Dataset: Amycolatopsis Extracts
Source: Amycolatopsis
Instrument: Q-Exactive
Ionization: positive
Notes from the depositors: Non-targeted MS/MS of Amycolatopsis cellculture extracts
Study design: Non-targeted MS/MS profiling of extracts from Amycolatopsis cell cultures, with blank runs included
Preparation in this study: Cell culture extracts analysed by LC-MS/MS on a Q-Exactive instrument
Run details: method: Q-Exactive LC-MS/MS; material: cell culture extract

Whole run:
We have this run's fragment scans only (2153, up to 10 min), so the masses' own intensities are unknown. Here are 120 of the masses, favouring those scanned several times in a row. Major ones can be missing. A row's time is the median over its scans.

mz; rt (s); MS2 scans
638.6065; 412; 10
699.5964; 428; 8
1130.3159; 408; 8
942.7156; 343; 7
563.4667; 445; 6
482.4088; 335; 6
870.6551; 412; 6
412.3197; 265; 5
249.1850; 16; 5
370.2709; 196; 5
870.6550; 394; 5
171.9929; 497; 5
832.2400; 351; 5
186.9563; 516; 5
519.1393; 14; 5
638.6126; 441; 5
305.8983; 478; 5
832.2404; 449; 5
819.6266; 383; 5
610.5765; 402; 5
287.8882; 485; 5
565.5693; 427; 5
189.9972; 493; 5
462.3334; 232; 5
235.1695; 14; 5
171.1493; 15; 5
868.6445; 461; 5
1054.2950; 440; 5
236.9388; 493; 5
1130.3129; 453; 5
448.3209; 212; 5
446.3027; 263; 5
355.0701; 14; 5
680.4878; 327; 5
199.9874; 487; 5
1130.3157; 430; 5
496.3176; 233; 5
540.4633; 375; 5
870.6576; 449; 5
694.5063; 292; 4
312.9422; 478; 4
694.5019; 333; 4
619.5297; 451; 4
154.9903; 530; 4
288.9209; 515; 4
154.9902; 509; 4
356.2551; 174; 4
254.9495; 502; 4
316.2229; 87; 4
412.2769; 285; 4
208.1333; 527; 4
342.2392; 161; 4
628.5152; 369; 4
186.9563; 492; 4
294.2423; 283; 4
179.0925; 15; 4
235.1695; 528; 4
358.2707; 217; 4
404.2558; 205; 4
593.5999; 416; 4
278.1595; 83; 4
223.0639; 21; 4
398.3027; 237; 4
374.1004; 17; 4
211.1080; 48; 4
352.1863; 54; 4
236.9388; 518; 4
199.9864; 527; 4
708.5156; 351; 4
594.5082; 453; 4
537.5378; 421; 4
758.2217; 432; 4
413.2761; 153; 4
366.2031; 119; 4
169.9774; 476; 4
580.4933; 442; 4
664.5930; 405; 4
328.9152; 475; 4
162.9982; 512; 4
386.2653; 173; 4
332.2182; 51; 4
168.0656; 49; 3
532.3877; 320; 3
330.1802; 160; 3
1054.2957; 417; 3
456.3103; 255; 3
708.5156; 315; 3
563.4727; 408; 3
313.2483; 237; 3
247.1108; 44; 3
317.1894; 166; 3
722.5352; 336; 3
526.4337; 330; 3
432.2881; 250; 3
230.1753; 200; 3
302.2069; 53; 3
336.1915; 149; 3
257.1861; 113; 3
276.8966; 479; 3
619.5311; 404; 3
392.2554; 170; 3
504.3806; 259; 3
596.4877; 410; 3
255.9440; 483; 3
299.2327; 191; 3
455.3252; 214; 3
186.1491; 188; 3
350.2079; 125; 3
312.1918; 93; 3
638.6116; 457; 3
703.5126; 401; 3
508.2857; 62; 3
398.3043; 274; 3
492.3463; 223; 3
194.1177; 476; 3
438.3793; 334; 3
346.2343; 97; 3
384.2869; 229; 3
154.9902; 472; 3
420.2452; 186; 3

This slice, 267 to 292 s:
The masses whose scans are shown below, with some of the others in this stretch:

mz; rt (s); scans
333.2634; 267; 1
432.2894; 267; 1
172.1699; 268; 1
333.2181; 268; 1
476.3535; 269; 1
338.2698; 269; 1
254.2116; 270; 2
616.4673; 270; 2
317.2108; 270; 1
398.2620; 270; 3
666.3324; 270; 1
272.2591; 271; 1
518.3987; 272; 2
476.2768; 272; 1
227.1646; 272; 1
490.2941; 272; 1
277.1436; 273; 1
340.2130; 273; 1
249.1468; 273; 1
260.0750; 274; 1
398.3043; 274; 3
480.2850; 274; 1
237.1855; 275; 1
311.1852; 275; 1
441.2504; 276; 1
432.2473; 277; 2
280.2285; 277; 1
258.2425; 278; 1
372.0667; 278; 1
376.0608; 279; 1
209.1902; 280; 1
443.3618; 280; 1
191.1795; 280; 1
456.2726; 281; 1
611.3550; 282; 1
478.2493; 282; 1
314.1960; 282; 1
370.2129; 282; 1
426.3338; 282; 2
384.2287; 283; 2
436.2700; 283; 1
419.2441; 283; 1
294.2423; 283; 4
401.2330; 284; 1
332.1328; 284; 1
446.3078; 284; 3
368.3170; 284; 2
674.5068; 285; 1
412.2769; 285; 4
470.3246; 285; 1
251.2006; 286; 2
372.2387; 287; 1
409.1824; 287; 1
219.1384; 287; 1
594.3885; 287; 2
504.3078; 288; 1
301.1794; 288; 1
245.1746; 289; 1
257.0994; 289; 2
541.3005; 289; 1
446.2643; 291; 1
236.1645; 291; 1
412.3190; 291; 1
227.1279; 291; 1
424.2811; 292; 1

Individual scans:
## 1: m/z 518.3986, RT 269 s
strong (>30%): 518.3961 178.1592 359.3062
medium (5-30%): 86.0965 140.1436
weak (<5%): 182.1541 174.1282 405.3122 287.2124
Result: Fragments with one fitting formula: 140.1436 C9H18N+, 86.0965 C5H12N+. Commonly read as 86.0965 (leucine or isoleucine immonium), though other structures fit. Ranked ion formulas (unconfirmed): C28H57NO5P+, score 0.15.

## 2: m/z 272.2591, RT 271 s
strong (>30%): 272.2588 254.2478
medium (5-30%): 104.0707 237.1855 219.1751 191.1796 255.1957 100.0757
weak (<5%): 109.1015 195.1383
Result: Neutral losses: H2O to 254.2478. Fragments: 254.2478 C16H32NO+, 191.1796 C14H23+, 109.1015 C8H13+, 104.0707 C4H10NO2+, 100.0757 C5H10NO+. Ion C16H34NO2+, likely [M+H]+ of C16H33NO2; structure open.

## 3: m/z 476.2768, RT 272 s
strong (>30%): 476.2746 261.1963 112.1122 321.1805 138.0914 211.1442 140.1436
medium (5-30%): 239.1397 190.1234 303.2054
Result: Ion formula probably C28H39NNaO4+. Another ion of the same compound would help confirm this.

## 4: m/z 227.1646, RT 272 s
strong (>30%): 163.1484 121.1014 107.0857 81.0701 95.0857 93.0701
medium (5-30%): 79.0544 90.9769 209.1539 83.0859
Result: Fragment formulas: 163.1484 C12H19+, 121.1014 C9H13+, 107.0857 C8H11+. Ion C13H23O3+, likely [M+H]+ of C13H22O3; structure open.

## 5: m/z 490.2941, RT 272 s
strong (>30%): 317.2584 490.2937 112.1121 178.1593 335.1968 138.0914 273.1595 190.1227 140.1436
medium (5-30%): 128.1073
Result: Fragments with one fitting formula: 140.1436 C9H18N+, 138.0914 C8H12NO+, 128.1073 C7H14NO+, 112.1121 C7H14N+.

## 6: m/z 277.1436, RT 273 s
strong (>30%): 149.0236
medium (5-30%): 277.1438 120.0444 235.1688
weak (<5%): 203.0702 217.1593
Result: Fragments: 203.0702 C12H11O3+, 149.0236 C8H5O3+. Composition C16H21O4+; not identified further.

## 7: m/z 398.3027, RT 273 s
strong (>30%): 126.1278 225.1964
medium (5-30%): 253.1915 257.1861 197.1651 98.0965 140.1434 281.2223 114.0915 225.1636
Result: Fragments with one fitting formula: 140.1434 C9H18N+, 126.1278 C8H16N+, 114.0915 C6H12NO+, 98.0965 C6H12N+. Ranked ion formulas (unconfirmed): C21H40N3O4+, score 0.10.

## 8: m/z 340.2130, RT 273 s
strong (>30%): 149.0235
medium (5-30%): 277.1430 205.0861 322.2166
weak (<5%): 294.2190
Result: Fragments: 277.1430 C16H21O4+, 149.0235 C8H5O3+. Ion C18H30NO5+, likely [M+NH4]+ of C18H26O5; structure open. Class: Benzene and substituted derivatives.

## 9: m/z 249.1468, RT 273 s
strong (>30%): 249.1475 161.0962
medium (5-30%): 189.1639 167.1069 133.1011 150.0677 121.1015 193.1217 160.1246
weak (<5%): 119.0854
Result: Comes out with scan 4, and the two masses fit one molecule, C13H22O3, as [M+H]+ there and [M+Na]+ here. So this ion is probably C13H22NaO3+.

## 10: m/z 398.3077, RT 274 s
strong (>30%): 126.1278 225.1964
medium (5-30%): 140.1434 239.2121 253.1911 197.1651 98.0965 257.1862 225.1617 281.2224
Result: Fragments with one fitting formula: 140.1434 C9H18N+, 126.1278 C8H16N+, 98.0965 C6H12N+.

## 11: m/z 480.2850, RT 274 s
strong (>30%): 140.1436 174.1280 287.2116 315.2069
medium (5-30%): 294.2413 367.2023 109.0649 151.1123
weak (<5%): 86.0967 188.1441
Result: Assigned product ions: 287.2116 C18H27N2O+, 174.1280 C12H16N+, 140.1436 C9H18N+. Ion C28H38N3O4+, likely [M+H]+ of C28H37N3O4; structure open. Class: Carboxylic acids and derivatives.

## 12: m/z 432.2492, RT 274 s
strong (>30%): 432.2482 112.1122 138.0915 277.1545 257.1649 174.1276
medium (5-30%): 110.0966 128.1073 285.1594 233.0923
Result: Fragment formulas: 277.1545 C15H21N2O3+, 257.1649 C16H21N2O+, 174.1276 C12H16N+, 138.0915 C8H12NO+, 112.1122 C7H14N+, 110.0966 C7H12N+. Ion formula probably C23H34N3O5+.

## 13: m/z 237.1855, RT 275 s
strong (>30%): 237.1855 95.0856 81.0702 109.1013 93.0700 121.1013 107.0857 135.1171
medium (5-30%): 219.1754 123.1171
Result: Composition C15H25O2+; not identified further.

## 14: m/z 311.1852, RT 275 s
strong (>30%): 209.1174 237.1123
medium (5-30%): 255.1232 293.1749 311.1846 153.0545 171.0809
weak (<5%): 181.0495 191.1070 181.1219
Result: Neutral losses: H2O to 293.1749, C4H8 to 255.1232. Fragment formulas: 255.1232 C13H19O5+, 237.1123 C13H17O4+, 209.1174 C12H17O3+. Ion C17H27O5+, likely [M+H]+ of C17H26O5; structure open.

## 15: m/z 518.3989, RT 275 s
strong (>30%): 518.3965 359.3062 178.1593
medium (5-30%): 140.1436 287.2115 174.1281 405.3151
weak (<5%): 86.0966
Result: Fragments with one fitting formula: 174.1281 C12H16N+, 140.1436 C9H18N+, 86.0966 C5H12N+.

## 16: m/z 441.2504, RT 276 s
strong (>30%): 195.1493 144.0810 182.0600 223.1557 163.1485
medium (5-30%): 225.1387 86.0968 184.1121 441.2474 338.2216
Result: Fragment formulas: 225.1387 C15H17N2+, 223.1557 C11H19N4O+, 195.1493 C11H19N2O+, 182.0600 C12H8NO+, 163.1485 C12H19+, 144.0810 C10H10N+. Ion C24H33N4O4+, likely [M+H]+ of C24H32N4O4; structure open. Class: Carboxylic acids and derivatives.

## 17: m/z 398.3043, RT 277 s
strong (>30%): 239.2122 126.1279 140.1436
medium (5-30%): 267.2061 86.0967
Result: Fragments: 267.2061 C15H27N2O2+, 239.2122 C14H27N2O+, 140.1436 C9H18N+, 126.1279 C8H16N+, 86.0967 C5H12N+. Ion formula probably C21H40N3O4+.

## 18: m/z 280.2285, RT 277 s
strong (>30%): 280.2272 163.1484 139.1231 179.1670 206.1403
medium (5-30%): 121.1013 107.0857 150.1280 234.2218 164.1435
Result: Assigned ions: 163.1484 C12H19+, 121.1013 C9H13+. Composition C17H30NO2+; not identified further. Class: Carboxylic acids and derivatives.

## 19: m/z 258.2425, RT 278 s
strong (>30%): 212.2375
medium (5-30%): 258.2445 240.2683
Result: Ion C15H32NO2+, likely [M+H]+ of C15H31NO2; structure open.
Chance of each structure for C15H31NO2 [M+H]+: 2-(tridecylamino)acetic acid, CCCCCCCCCCCCCNCC(=O)O (0.21); something else (0.79)

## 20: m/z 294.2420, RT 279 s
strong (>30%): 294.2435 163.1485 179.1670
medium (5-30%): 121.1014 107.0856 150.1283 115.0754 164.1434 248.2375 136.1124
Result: Neutral losses: CH2O2 to 248.2375. Peaks explained: 163.1485 C12H19+, 150.1283 C10H16N+, 121.1014 C9H13+, 107.0856 C8H11+. Ion C18H32NO2+, likely [M+H]+ of C18H31NO2; structure open. Class: Carboxylic acids and derivatives.

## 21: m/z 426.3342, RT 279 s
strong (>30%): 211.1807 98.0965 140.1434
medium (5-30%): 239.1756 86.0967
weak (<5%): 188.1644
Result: Fragments with one fitting formula: 140.1434 C9H18N+, 98.0965 C6H12N+, 86.0967 C5H12N+. Ranked ion formulas (unconfirmed): C23H44N3O4+, score 0.17.

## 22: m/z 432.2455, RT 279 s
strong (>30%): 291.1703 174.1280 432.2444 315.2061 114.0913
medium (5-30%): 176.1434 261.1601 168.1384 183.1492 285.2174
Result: Fragments with one fitting formula: 174.1280 C12H16N+.

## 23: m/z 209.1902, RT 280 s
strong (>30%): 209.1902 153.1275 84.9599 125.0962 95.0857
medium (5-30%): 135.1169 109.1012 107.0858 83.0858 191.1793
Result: Neutral losses: H2O to 191.1793, C4H8 to 153.1275. Fragments: 153.1275 C10H17O+, 135.1169 C10H15+, 125.0962 C8H13O+, 109.1012 C8H13+, 107.0858 C8H11+, 95.0857 C7H11+. Composition C14H25O+; not identified further.

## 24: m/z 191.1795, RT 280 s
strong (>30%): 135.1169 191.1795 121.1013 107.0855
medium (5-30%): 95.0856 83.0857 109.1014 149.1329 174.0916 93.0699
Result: Assigned product ions: 135.1169 C10H15+, 121.1013 C9H13+. Composition C14H23+; not identified further.

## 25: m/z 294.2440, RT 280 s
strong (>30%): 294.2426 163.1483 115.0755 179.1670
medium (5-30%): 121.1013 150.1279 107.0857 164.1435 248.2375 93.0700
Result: Neutral losses: CH2O2 to 248.2375. Fragments: 163.1483 C12H19+, 115.0755 C6H11O2+. Ion C18H32NO2+, likely [M+H]+ of C18H31NO2; structure open.

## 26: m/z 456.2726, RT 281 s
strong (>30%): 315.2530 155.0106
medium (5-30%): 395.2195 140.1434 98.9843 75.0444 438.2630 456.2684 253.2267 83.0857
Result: Assigned ions: 395.2195 C18H36O7P+, 315.2530 C18H35O4+, 155.0106 C3H8O5P+, 140.1434 C9H18N+. Ion C20H43NO8P+, likely [M+H]+ of C20H42NO8P; structure open. Class: Glycerophospholipids.

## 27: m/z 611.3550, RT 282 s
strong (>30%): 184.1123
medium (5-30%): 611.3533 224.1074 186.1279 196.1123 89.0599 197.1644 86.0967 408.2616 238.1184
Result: Fragments with one fitting formula: 89.0599 C4H9O2+, 86.0967 C5H12N+.

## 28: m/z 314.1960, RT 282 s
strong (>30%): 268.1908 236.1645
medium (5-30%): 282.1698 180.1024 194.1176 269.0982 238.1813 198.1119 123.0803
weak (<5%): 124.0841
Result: Assigned product ions: 268.1908 C15H26NO3+, 236.1645 C14H22NO2+. Ion C16H28NO5+, likely [M+H]+ of C16H27NO5; structure open.

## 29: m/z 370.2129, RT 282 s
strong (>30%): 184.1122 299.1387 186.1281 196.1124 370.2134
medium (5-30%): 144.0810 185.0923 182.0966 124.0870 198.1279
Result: Assigned ions: 299.1387 C17H19N2O3+, 196.1124 C14H14N+, 186.1281 C13H16N+, 184.1122 C13H14N+. Ion formula probably C21H28N3O3+.

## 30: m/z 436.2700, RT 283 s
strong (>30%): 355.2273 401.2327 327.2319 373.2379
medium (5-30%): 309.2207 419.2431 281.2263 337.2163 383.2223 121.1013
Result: Neutral losses: NH3 to 419.2431, H2O + NH3 to 401.2327. Fragment formulas: 401.2327 C24H33O5+, 355.2273 C23H31O3+, 327.2319 C22H31O2+. Tentatively CC(C)C1=CC23CCC4C(C)(C(=O)O)CCCC4(C)C2CC1C(C(=O)O)C3C(=O)O or a related isomer (C24H34O6, [M+NH4]+).
Chance of each structure for C24H34O6 [M+NH4]+: CC(C)C1=CC23CCC4C(C)(C(=O)O)CCCC4(C)C2CC1C(C(=O)O)C3C(=O)O (0.36); CC(C)C1=CC23CCC4C(C)(C(=O)O)CCCC4(C)C2CC1C(OC=O)C3C(=O)O (0.06); CC(C)C12C=C3C(CC4C(C)(C(=O)O)CCCC4(C)C3CC1)C(C(=O)O)C2C(=O)O (0.04); something else (0.54)

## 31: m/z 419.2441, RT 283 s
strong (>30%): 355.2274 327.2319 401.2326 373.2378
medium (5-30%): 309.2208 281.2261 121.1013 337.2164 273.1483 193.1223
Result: Appears at about the same time as scan 30, and together they fit one molecule, C24H34O6, as [M+NH4]+ there and [M+H]+ here. Neutral losses: H2O to 401.2326, CH2O2 to 373.2378, CH2O2 + H2O to 355.2274. Assigned product ions: 355.2274 C23H31O3+, 327.2319 C22H31O2+. Tentatively CC(C)C1=CC23CCC4C(C)(C(=O)O)CCCC4(C)C2CC1C(C(=O)O)C3C(=O)O or a related isomer (C24H34O6, [M+H]+).
Chance of each structure for C24H34O6 [M+H]+: CC(C)C1=CC23CCC4C(C)(C(=O)O)CCCC4(C)C2CC1C(C(=O)O)C3C(=O)O (0.37); CC(C)C1=CC23CCC4C(C)(C(=O)O)CCCC4(C)C2CC1C(OC=O)C3C(=O)O (0.08); CC(C)C12C=C3C(CC4C(C)(C(=O)O)CCCC4(C)C3CC1)C(C(=O)O)C2C(=O)O (0.05); something else (0.50)

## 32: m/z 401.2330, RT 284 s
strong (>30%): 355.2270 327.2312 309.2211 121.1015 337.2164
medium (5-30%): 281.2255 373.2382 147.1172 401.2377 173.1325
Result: Appears at about the same time as scan 30, and the two masses fit one molecule, C24H34O6, as [M+NH4]+ there and [M+H-H2O]+ here. So this ion is probably C24H33O5+.

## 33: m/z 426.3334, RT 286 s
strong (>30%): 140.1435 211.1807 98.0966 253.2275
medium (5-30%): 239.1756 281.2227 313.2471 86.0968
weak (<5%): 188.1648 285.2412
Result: Ranked ion formulas (unconfirmed): C23H44N3O4+, score 0.75. The first would be C23H43N3O4 as [M+H]+. Assuming C23H44N3O4+: assigned product ions: 211.1807 C12H23N2O+, 140.1435 C9H18N+.

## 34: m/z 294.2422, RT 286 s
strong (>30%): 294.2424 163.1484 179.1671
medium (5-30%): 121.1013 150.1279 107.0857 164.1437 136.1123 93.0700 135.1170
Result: Ion C18H32NO2+, likely [M+H]+ of C18H31NO2; structure open. Class: Carboxylic acids and derivatives.

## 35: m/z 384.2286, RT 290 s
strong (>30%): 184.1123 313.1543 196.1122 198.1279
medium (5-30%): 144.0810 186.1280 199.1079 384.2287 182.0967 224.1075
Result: Peaks explained: 313.1543 C18H21N2O3+, 184.1123 C13H14N+. Ion formula probably C22H30N3O3+.

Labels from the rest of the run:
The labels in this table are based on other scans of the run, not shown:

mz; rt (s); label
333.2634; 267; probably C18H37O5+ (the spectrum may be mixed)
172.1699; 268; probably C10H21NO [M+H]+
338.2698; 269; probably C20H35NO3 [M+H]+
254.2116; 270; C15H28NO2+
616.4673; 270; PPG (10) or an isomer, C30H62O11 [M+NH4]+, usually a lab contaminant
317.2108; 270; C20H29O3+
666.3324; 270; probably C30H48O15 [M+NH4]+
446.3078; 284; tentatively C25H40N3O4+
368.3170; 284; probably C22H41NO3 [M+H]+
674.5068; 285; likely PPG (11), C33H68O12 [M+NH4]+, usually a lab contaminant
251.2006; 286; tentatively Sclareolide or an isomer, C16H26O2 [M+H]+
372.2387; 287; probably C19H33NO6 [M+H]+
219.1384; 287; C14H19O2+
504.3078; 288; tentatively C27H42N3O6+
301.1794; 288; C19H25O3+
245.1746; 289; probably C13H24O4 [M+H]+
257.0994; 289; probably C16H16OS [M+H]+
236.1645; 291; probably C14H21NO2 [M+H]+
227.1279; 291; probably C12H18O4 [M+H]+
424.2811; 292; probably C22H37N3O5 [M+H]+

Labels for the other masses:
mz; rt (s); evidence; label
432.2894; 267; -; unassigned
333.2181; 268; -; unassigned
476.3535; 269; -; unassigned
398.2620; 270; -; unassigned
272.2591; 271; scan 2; probably C16H33NO2 [M+H]+
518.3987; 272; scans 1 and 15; unassigned
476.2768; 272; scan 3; tentatively C28H39NNaO4+
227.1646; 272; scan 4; probably C13H22O3 [M+H]+
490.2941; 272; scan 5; unassigned
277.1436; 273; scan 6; C16H21O4+
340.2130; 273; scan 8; probably C18H26O5 [M+NH4]+
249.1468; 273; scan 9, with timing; probably [M+Na]+ of the molecule that gives 227.1646 (C13H22O3)
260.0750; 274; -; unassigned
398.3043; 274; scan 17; tentatively C21H40N3O4+
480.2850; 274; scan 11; probably C28H37N3O4 [M+H]+
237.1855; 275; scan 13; C15H25O2+
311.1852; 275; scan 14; probably C17H26O5 [M+H]+
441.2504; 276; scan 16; probably C24H32N4O4 [M+H]+
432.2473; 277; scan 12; tentatively C23H34N3O5+
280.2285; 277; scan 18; C17H30NO2+
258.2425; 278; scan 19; probably C15H31NO2 [M+H]+
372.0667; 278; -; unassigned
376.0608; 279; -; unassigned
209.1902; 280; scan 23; C14H25O+
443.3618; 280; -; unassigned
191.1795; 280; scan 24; C14H23+
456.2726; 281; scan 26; probably C20H42NO8P [M+H]+
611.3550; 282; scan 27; unassigned
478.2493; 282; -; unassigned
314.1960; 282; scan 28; probably C16H27NO5 [M+H]+
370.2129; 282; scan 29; tentatively C21H28N3O3+
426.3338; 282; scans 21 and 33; unassigned
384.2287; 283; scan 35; tentatively C22H30N3O3+
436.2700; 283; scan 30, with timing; probably [M+NH4]+ of the molecule that gives 419.2441 (C24H34O6)
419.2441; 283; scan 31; tentatively CC(C)C1=CC23CCC4C(C)(C(=O)O)CCCC4(C)C2CC1C(C(=O)O)C3C(=O)O or an isomer, C24H34O6 [M+H]+
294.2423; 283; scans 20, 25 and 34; probably C18H31NO2 [M+H]+
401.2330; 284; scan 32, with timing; probably [M+H-H2O]+ of the molecule that gives 419.2441 (C24H34O6)
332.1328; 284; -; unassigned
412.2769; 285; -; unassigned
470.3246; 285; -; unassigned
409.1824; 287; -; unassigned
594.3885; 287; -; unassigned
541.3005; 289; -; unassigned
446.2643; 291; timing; probably [M+Na]+ of the molecule that gives 424.2811 (C22H37N3O5)
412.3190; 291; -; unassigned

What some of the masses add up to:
- At 272 s, 2 masses probably come from one molecule, C13H22O3: 227.1646 [M+H]+ and 249.1468 [M+Na]+.
- At 283 s, 3 masses probably come from one molecule, tentatively CC(C)C1=CC23CCC4C(C)(C(=O)O)CCCC4(C)C2CC1C(C(=O)O)C3C(=O)O or an isomer (C24H34O6): 419.2441 [M+H]+, 436.2700 [M+NH4]+ and 401.2330 [M+H-H2O]+.
- At 292 s, 2 masses probably come from one molecule, C22H37N3O5: 424.2811 [M+H]+ and 446.2643 [M+Na]+.